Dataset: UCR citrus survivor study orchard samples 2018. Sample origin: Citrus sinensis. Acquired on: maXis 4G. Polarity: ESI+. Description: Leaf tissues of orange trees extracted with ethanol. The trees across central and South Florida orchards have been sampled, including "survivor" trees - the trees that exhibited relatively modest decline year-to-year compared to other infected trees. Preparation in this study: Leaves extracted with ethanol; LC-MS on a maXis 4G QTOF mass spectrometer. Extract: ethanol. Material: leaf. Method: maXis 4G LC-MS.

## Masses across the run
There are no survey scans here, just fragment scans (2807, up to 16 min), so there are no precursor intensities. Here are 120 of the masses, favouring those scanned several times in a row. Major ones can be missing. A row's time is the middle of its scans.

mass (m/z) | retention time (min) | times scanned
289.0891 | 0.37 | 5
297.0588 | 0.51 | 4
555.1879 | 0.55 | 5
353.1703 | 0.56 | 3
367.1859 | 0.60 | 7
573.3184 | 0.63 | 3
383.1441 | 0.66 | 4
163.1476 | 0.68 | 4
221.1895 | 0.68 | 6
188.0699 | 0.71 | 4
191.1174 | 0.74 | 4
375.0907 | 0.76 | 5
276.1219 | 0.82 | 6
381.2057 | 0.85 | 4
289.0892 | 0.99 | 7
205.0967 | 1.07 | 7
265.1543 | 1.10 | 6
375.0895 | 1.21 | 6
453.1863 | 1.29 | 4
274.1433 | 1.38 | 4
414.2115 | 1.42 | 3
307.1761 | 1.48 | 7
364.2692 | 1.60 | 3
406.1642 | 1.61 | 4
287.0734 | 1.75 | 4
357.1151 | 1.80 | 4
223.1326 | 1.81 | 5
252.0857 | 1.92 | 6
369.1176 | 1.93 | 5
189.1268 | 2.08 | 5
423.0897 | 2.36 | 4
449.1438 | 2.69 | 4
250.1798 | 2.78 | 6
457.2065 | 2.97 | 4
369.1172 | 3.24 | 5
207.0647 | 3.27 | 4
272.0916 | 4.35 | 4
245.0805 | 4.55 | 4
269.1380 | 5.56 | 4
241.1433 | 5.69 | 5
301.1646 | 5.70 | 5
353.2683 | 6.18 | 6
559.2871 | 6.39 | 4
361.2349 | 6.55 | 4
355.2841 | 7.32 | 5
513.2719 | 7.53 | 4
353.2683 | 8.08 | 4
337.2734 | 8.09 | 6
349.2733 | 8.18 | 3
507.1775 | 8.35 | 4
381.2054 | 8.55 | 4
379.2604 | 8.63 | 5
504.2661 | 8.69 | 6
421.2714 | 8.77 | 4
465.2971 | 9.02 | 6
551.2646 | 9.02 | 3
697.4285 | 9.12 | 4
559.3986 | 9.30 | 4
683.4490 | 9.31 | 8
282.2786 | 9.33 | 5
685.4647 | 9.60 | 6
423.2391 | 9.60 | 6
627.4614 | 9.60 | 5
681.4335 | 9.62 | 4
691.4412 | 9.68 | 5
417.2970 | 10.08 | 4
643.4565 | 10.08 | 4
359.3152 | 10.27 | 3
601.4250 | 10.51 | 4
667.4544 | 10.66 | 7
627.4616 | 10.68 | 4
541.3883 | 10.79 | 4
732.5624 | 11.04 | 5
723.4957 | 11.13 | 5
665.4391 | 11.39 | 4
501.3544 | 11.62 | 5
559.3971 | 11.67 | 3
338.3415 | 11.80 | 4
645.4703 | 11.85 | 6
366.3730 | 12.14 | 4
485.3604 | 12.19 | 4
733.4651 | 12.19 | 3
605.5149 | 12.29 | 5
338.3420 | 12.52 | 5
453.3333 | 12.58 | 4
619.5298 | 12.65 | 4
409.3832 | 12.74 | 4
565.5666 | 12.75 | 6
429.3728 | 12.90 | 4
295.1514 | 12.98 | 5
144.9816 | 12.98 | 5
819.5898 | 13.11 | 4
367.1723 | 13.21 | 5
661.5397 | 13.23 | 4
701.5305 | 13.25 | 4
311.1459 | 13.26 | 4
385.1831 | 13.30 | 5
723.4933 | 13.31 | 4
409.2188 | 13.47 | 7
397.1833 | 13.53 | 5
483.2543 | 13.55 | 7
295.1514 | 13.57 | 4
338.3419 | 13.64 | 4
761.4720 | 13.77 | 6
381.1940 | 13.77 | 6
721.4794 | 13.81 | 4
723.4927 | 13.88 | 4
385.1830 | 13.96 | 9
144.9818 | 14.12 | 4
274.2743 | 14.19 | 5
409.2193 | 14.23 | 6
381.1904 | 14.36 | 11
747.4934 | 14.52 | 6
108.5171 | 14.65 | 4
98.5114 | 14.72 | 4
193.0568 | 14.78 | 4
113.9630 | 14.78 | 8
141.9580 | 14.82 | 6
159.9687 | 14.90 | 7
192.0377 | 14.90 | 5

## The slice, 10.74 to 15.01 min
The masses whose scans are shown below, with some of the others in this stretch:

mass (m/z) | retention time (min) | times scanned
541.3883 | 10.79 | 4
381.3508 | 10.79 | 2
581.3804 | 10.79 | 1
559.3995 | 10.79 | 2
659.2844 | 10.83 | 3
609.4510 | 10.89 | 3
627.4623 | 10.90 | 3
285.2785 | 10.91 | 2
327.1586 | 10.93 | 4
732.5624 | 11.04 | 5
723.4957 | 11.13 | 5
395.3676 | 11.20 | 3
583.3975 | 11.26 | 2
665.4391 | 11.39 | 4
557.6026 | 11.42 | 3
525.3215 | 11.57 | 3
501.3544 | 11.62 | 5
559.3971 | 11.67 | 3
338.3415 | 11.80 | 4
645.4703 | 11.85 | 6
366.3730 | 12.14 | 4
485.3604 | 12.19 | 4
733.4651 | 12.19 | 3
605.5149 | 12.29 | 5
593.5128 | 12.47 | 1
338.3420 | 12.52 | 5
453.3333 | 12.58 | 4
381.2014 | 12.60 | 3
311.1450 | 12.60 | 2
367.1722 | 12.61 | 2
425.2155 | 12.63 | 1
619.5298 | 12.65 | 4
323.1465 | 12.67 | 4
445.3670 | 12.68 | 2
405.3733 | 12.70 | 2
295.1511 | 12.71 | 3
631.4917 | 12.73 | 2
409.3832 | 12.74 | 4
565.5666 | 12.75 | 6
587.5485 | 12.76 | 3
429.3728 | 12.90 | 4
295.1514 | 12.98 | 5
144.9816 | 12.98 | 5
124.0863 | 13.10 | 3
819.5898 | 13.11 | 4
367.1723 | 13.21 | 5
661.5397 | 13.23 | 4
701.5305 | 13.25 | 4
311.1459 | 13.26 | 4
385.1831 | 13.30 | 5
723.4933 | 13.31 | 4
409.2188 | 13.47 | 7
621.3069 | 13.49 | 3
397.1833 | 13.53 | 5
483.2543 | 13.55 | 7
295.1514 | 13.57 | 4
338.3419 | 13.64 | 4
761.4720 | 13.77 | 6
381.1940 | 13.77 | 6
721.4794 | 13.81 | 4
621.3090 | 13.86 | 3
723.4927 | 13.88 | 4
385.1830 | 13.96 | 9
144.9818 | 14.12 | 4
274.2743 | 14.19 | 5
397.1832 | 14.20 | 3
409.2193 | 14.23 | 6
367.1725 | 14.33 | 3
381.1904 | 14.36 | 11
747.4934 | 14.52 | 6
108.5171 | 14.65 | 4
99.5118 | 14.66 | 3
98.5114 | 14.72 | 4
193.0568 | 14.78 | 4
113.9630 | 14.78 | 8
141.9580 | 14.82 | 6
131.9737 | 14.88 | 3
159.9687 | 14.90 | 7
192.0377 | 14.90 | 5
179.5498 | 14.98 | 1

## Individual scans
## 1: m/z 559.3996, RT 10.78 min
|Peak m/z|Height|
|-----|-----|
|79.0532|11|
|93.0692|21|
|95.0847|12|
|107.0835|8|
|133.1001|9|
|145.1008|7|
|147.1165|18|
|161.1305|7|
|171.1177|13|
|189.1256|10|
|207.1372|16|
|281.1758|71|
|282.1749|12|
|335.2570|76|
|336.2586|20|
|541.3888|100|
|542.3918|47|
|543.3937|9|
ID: Ion formula probably C34H55O6+. Confidence 0.77.
Annotated peaks: 79.0532 C6H7+ | 93.0692 C7H9+ | 95.0847 C7H11+ | 133.1001 C10H13+ | 145.1008 C11H13+ | 147.1165 C11H15+ | 207.1372 C13H19O2+ | 335.2570 C21H35O3+ | 541.3888 C34H53O5+ loss of H2O

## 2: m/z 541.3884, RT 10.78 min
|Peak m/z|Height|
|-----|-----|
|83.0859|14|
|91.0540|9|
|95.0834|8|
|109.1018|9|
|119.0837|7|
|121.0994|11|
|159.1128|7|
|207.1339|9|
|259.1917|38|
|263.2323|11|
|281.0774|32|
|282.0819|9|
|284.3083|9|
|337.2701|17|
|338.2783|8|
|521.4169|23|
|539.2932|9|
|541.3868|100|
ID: Ion formula probably C34H53O5+. A better scan would help confirm this.

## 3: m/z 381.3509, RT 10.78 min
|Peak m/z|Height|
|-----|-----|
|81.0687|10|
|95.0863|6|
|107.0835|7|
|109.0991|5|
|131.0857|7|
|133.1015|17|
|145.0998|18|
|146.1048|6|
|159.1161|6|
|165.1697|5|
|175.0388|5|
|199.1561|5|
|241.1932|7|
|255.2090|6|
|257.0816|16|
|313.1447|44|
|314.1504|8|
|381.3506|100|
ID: Ion formula probably C28H45+. A better scan would help confirm this.

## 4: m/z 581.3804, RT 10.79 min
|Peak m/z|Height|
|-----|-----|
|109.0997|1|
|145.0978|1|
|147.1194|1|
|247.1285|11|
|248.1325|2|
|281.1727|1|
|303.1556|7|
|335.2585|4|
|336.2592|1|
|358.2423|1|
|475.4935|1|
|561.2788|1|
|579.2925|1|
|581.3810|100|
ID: Ion formula C34H54NaO6+; adduct and structure open. This ion alone may not settle the call. Confidence 0.94.
Annotated peaks: 247.1285 C13H20NaO3+ | 281.1727 C16H25O4+ | 303.1556 C16H24NaO4+ | 581.3810 C34H54NaO6+ (precursor)

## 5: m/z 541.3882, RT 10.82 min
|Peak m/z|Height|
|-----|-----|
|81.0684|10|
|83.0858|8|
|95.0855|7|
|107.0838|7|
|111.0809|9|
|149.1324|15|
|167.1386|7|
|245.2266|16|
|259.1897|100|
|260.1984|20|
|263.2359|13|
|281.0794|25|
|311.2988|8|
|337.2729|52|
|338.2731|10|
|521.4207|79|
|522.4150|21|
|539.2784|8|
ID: Ion formula probably C34H53O5+. A better scan would help confirm this.

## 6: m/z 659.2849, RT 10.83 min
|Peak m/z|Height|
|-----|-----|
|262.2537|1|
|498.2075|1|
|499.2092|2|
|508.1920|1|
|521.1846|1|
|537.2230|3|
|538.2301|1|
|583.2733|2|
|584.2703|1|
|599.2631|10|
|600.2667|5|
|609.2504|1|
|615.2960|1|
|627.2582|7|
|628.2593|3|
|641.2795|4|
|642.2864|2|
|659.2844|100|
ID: Ion formula probably C39H39N4O6+. Confidence 0.60. Class: Tetrapyrroles and derivatives.
Annotated peaks: 498.2075 C37H26N2+• | 538.2301 C32H32N3O5+ loss of C7H7NO | 599.2631 C37H35N4O4+ loss of C2H4O2 | 615.2960 C38H39N4O4+ loss of CO2 | 627.2582 C38H35N4O5+ loss of CH4O | 659.2844 C39H39N4O6+ (precursor)
Chance of each structure for C39H38N4O6 [M+H]+: 0.38 C=CC1=C(C)C(C(c2ccccc2)=c2[nH]c(=Cc3[nH]c(C=C4NC(=O)C(C=C)=C4C)c(CCC(=O)O)c3C)c(C)c2CCC(=O)O)=NC1=O | 0.05 C=CC1=C(C)C(=Cc2[nH]c(C=c3[nH]c(=C(C4=NC(=O)C(C)=C4C=C)c4ccccc4)c(C)c3CCC(=O)O)c(CCC(=O)O)c2C)NC1=O | 0.57 none of these

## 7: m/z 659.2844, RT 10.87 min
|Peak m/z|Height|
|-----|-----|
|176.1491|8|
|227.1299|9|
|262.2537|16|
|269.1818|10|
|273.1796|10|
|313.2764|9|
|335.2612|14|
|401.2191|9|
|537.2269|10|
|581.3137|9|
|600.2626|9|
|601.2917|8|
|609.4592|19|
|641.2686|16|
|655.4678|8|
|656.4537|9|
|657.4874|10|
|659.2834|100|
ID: Ion formula probably C36H44NaO10+. A better scan would help confirm this.

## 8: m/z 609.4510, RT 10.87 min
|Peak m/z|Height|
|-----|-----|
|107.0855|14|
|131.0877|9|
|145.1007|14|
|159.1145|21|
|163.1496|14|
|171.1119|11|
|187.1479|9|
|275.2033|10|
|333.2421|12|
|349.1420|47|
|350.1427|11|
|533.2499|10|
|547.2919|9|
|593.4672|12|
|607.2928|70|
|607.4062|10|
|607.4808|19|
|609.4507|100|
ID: Ion formula probably C39H61O5+. A better scan would help confirm this. Some main peaks are unassigned, so the spectrum may be mixed.

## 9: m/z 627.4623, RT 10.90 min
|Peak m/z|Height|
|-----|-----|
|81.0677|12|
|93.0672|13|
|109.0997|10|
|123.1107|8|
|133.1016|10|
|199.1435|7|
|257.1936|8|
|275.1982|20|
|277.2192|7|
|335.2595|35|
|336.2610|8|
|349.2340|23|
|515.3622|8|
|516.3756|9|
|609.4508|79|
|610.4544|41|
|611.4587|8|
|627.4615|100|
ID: Ion formula probably C39H63O6+. A better scan would help confirm this.

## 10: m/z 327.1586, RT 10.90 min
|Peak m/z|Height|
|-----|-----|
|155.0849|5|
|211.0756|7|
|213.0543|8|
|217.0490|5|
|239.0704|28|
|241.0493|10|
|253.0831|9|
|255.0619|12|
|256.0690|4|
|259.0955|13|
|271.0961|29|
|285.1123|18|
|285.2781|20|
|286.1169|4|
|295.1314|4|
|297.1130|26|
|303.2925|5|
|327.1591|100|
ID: Ion C20H23O4+, likely [M+H]+ of C20H22O4; structure open.

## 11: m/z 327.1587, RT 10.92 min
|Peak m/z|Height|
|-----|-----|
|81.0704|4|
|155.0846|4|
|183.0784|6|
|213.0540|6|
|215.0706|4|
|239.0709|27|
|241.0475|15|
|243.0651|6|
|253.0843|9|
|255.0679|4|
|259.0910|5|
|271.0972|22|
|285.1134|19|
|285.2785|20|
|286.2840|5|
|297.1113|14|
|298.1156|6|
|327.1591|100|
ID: Ion formula probably C20H23O4+. A better scan would help confirm this.

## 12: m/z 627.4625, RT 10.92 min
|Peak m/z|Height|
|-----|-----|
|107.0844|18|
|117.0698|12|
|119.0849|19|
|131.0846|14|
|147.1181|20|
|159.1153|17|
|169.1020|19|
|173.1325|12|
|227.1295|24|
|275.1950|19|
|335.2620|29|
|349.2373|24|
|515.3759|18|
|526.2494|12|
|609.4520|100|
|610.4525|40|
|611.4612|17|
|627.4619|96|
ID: Ion formula probably C39H63O6+. A better scan would help confirm this.

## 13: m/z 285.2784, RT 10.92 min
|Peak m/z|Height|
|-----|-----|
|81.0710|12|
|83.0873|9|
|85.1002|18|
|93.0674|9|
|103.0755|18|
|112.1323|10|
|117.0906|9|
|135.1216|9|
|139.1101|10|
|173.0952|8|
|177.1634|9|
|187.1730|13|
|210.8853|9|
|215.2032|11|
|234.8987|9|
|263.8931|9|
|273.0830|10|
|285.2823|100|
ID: Low-mass fragments fit 117.0906 C6H13O2+, 103.0755 C5H11O2+. Formula: undetermined. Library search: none.

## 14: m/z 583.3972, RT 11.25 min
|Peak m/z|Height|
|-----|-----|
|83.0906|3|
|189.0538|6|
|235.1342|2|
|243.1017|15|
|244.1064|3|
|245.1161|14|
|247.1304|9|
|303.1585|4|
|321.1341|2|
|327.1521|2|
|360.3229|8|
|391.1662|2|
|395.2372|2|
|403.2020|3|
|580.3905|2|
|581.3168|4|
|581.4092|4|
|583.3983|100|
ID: Formula: undetermined. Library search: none.

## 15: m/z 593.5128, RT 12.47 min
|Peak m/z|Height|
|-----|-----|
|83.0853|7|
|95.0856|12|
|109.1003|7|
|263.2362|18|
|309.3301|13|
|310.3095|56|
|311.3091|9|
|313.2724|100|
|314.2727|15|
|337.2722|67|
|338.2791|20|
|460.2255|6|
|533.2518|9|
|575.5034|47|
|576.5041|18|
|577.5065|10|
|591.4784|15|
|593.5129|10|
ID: Ion C37H69O5+, likely [M+H]+ of C37H68O5; structure open. Confidence 0.93. Class: Glycerolipids.
Annotated peaks: 83.0853 C6H11+ | 95.0856 C7H11+ | 109.1003 C8H13+ | 263.2362 C18H31O+ | 313.2724 C19H37O3+ | 337.2722 C21H37O3+ | 575.5034 C37H67O4+ loss of H2O | 593.5129 C37H69O5+ (precursor)

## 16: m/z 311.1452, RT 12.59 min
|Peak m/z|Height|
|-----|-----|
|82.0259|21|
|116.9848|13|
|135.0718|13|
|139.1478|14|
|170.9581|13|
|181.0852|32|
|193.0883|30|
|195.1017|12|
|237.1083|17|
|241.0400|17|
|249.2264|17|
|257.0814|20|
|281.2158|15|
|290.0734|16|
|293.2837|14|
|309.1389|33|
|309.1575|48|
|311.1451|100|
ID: Ion formula probably C14H24NaO6+. A better scan would help confirm this. Some main peaks are unassigned, so the spectrum may be mixed.

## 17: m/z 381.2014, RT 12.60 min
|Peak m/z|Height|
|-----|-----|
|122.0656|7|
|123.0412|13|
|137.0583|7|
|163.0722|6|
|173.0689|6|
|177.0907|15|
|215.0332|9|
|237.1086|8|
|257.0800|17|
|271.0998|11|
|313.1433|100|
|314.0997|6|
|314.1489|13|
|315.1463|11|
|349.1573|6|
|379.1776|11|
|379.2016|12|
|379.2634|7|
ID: Ion formula probably C22H30NaO4+. A better scan would help confirm this.

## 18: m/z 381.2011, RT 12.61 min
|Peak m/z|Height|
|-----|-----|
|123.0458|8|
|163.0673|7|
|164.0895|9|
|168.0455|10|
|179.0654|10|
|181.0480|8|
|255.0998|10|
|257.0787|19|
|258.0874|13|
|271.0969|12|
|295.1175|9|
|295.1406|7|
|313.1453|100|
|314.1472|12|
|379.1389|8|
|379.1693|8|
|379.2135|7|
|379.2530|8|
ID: Ion formula probably C22H30NaO4+. A better scan would help confirm this.

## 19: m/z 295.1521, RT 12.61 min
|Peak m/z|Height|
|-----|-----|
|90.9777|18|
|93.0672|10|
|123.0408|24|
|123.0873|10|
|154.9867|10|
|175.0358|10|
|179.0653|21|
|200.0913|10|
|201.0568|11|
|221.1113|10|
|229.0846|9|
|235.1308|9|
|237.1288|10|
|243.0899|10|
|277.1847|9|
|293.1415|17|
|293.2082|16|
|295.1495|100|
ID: Ion formula probably C14H24NaO5+. A better scan would help confirm this.

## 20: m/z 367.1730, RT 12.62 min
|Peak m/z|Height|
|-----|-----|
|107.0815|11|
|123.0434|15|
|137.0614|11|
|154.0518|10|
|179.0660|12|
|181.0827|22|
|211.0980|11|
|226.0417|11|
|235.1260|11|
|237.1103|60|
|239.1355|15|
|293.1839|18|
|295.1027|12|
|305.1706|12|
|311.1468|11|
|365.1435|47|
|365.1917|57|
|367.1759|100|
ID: Low-mass fragments fit 123.0434 C7H7O2+, 107.0815 C3H11N2O2+. Formula: undetermined. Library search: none.

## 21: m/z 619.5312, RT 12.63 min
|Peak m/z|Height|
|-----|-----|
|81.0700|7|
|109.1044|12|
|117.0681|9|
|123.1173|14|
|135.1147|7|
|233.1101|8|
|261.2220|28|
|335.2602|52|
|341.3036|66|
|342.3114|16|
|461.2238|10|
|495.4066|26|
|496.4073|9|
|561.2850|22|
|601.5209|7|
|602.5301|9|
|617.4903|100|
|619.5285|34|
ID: Ion formula probably C39H71O5+. A better scan would help confirm this.

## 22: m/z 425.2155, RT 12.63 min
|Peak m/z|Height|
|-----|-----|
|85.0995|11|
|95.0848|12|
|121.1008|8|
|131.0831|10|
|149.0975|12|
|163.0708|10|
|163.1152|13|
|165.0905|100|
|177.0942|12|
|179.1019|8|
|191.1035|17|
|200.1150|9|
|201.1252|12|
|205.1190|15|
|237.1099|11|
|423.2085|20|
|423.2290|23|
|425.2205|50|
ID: Low-mass fragments fit 121.1008 C9H13+, 95.0848 C7H11+. Formula: undetermined. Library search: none.

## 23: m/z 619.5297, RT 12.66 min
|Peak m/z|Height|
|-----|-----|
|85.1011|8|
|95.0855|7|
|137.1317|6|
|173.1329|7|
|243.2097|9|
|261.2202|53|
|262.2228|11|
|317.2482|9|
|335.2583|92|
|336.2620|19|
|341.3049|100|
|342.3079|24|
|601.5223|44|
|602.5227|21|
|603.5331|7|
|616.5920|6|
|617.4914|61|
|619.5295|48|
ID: Ion C39H71O5+, likely [M+H]+ of C39H70O5; structure open.

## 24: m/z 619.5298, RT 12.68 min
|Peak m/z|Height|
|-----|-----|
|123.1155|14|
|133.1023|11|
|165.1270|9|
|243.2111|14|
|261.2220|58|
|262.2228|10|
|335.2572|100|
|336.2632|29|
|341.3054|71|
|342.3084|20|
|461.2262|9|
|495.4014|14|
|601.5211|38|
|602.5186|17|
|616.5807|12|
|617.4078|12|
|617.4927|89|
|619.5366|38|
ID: Ion formula probably C39H71O5+. A better scan would help confirm this.

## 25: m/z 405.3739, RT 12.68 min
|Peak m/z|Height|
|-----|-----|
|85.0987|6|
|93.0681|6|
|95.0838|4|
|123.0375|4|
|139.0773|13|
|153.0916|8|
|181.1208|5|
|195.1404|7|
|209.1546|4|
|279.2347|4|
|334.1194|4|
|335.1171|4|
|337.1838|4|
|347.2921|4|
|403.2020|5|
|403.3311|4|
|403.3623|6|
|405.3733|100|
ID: Ion formula probably C27H49O2+. A better scan would help confirm this.

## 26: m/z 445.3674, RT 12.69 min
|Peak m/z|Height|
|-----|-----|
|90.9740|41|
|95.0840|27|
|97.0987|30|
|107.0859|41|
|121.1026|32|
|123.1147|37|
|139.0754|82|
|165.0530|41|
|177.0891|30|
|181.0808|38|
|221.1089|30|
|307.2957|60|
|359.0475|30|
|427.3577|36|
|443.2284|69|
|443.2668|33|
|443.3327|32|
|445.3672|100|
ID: Ion formula probably C29H49O3+. Some main peaks are unassigned, so the spectrum may be mixed.

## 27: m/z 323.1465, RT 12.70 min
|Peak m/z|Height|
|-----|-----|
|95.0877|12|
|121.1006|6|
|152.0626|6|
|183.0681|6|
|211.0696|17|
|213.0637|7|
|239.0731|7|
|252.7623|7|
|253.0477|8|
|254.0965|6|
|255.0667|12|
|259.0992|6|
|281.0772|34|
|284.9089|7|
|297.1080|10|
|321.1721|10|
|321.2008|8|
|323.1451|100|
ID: Low-mass fragments fit 121.1006 C9H13+. Formula: undetermined. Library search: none.

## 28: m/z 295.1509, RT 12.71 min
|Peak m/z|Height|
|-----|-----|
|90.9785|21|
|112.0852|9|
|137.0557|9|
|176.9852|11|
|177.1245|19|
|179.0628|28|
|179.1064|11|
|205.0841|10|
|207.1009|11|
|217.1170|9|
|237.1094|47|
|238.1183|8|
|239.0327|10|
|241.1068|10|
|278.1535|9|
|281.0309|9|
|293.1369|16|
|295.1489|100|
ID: Ion formula probably C14H24NaO5+.

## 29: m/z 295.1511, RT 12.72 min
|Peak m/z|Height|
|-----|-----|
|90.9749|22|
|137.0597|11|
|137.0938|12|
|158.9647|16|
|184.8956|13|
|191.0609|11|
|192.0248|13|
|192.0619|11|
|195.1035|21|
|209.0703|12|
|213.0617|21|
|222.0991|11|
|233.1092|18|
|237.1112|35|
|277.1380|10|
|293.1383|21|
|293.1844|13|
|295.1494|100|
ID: Ion formula probably C14H24NaO5+. A better scan would help confirm this.

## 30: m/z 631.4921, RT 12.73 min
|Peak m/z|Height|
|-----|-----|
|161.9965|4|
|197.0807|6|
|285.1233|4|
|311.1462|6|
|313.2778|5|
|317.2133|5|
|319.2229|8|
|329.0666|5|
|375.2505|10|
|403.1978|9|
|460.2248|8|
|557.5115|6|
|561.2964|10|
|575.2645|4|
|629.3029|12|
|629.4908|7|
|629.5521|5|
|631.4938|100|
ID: Ion formula probably C39H67O6+. A better scan would help confirm this.

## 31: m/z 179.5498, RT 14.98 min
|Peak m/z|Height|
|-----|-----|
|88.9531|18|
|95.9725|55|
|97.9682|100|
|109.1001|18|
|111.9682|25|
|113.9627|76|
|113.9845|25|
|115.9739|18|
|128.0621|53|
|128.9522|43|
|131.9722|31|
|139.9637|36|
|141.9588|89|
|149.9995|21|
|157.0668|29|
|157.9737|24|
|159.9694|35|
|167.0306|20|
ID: Reads as inorganic or metal-containing ion. Confidence 0.65.

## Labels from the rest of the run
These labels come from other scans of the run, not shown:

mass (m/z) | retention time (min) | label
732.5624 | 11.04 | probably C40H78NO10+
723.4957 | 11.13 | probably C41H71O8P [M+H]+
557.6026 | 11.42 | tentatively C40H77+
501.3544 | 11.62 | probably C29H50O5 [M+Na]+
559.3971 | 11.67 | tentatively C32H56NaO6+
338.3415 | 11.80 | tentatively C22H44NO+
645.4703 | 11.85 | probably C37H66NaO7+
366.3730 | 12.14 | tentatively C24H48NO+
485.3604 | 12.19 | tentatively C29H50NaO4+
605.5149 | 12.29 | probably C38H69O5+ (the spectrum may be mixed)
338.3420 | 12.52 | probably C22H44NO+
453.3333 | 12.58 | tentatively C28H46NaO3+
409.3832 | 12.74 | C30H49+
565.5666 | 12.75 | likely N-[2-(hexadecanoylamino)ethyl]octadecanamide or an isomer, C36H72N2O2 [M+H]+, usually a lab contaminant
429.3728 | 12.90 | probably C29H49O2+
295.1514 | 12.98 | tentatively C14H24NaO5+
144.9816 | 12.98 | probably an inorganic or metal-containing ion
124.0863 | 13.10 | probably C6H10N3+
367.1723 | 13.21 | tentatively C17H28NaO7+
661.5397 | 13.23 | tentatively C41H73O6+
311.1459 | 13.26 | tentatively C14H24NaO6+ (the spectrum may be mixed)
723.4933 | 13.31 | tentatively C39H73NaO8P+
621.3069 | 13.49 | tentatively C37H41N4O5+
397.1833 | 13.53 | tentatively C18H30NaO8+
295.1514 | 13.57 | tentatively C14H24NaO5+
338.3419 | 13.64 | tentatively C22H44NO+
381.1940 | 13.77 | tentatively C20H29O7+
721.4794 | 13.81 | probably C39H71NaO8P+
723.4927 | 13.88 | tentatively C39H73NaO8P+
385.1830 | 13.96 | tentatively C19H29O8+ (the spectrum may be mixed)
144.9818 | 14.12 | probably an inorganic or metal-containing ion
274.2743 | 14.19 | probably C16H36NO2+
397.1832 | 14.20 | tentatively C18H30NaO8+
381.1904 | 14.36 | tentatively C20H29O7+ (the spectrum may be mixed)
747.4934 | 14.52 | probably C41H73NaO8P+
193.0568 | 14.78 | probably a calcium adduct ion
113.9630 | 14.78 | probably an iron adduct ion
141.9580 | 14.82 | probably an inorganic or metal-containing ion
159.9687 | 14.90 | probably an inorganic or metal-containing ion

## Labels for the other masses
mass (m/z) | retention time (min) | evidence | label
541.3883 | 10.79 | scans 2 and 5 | tentatively C34H53O5+
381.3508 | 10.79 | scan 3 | tentatively C28H45+
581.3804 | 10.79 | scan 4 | probably C34H54NaO6+
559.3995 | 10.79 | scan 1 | tentatively C34H55O6+
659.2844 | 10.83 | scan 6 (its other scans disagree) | tentatively C39H39N4O6+
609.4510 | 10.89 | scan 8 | tentatively C39H61O5+ (the spectrum may be mixed)
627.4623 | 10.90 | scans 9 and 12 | tentatively C39H63O6+
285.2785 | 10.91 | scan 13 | unlabelled
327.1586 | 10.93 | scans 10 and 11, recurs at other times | probably C20H22O4 [M+H]+ (perhaps background, or a peak's tail)
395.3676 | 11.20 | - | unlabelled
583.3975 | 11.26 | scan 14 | unlabelled
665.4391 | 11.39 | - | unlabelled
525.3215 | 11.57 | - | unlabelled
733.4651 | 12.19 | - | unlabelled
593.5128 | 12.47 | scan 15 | probably C37H68O5 [M+H]+
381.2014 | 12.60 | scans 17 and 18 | tentatively C22H30NaO4+
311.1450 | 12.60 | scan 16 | tentatively C14H24NaO6+ (the spectrum may be mixed)
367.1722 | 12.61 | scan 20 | unlabelled
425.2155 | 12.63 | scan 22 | unlabelled
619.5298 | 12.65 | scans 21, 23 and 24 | probably C39H70O5 [M+H]+
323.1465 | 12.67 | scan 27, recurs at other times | unlabelled (perhaps background, or a peak's tail)
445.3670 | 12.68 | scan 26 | tentatively C29H49O3+ (the spectrum may be mixed)
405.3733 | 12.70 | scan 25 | tentatively C27H49O2+
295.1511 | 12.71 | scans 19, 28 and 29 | tentatively C14H24NaO5+
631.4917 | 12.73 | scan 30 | tentatively C39H67O6+
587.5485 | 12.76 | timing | probably [M+Na]+ of the molecule that gives 565.5666 (likely N-[2-(hexadecanoylamino)ethyl]octadecanamide or an isomer), usually a lab contaminant
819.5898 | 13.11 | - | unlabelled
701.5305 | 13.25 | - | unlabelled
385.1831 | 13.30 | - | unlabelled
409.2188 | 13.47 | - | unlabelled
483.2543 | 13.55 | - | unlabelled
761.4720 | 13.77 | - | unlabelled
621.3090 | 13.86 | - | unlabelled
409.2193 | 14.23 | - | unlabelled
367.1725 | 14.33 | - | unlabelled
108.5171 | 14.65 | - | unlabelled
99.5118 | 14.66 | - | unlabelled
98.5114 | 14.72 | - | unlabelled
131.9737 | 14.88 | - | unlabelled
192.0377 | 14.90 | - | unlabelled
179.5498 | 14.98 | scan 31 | probably an inorganic or metal-containing ion

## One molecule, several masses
- At 12.75 min, 2 masses probably come from one molecule, likely N-[2-(hexadecanoylamino)ethyl]octadecanamide or an isomer (C36H72N2O2), usually a lab contaminant: 565.5666 [M+H]+ and 587.5485 [M+Na]+.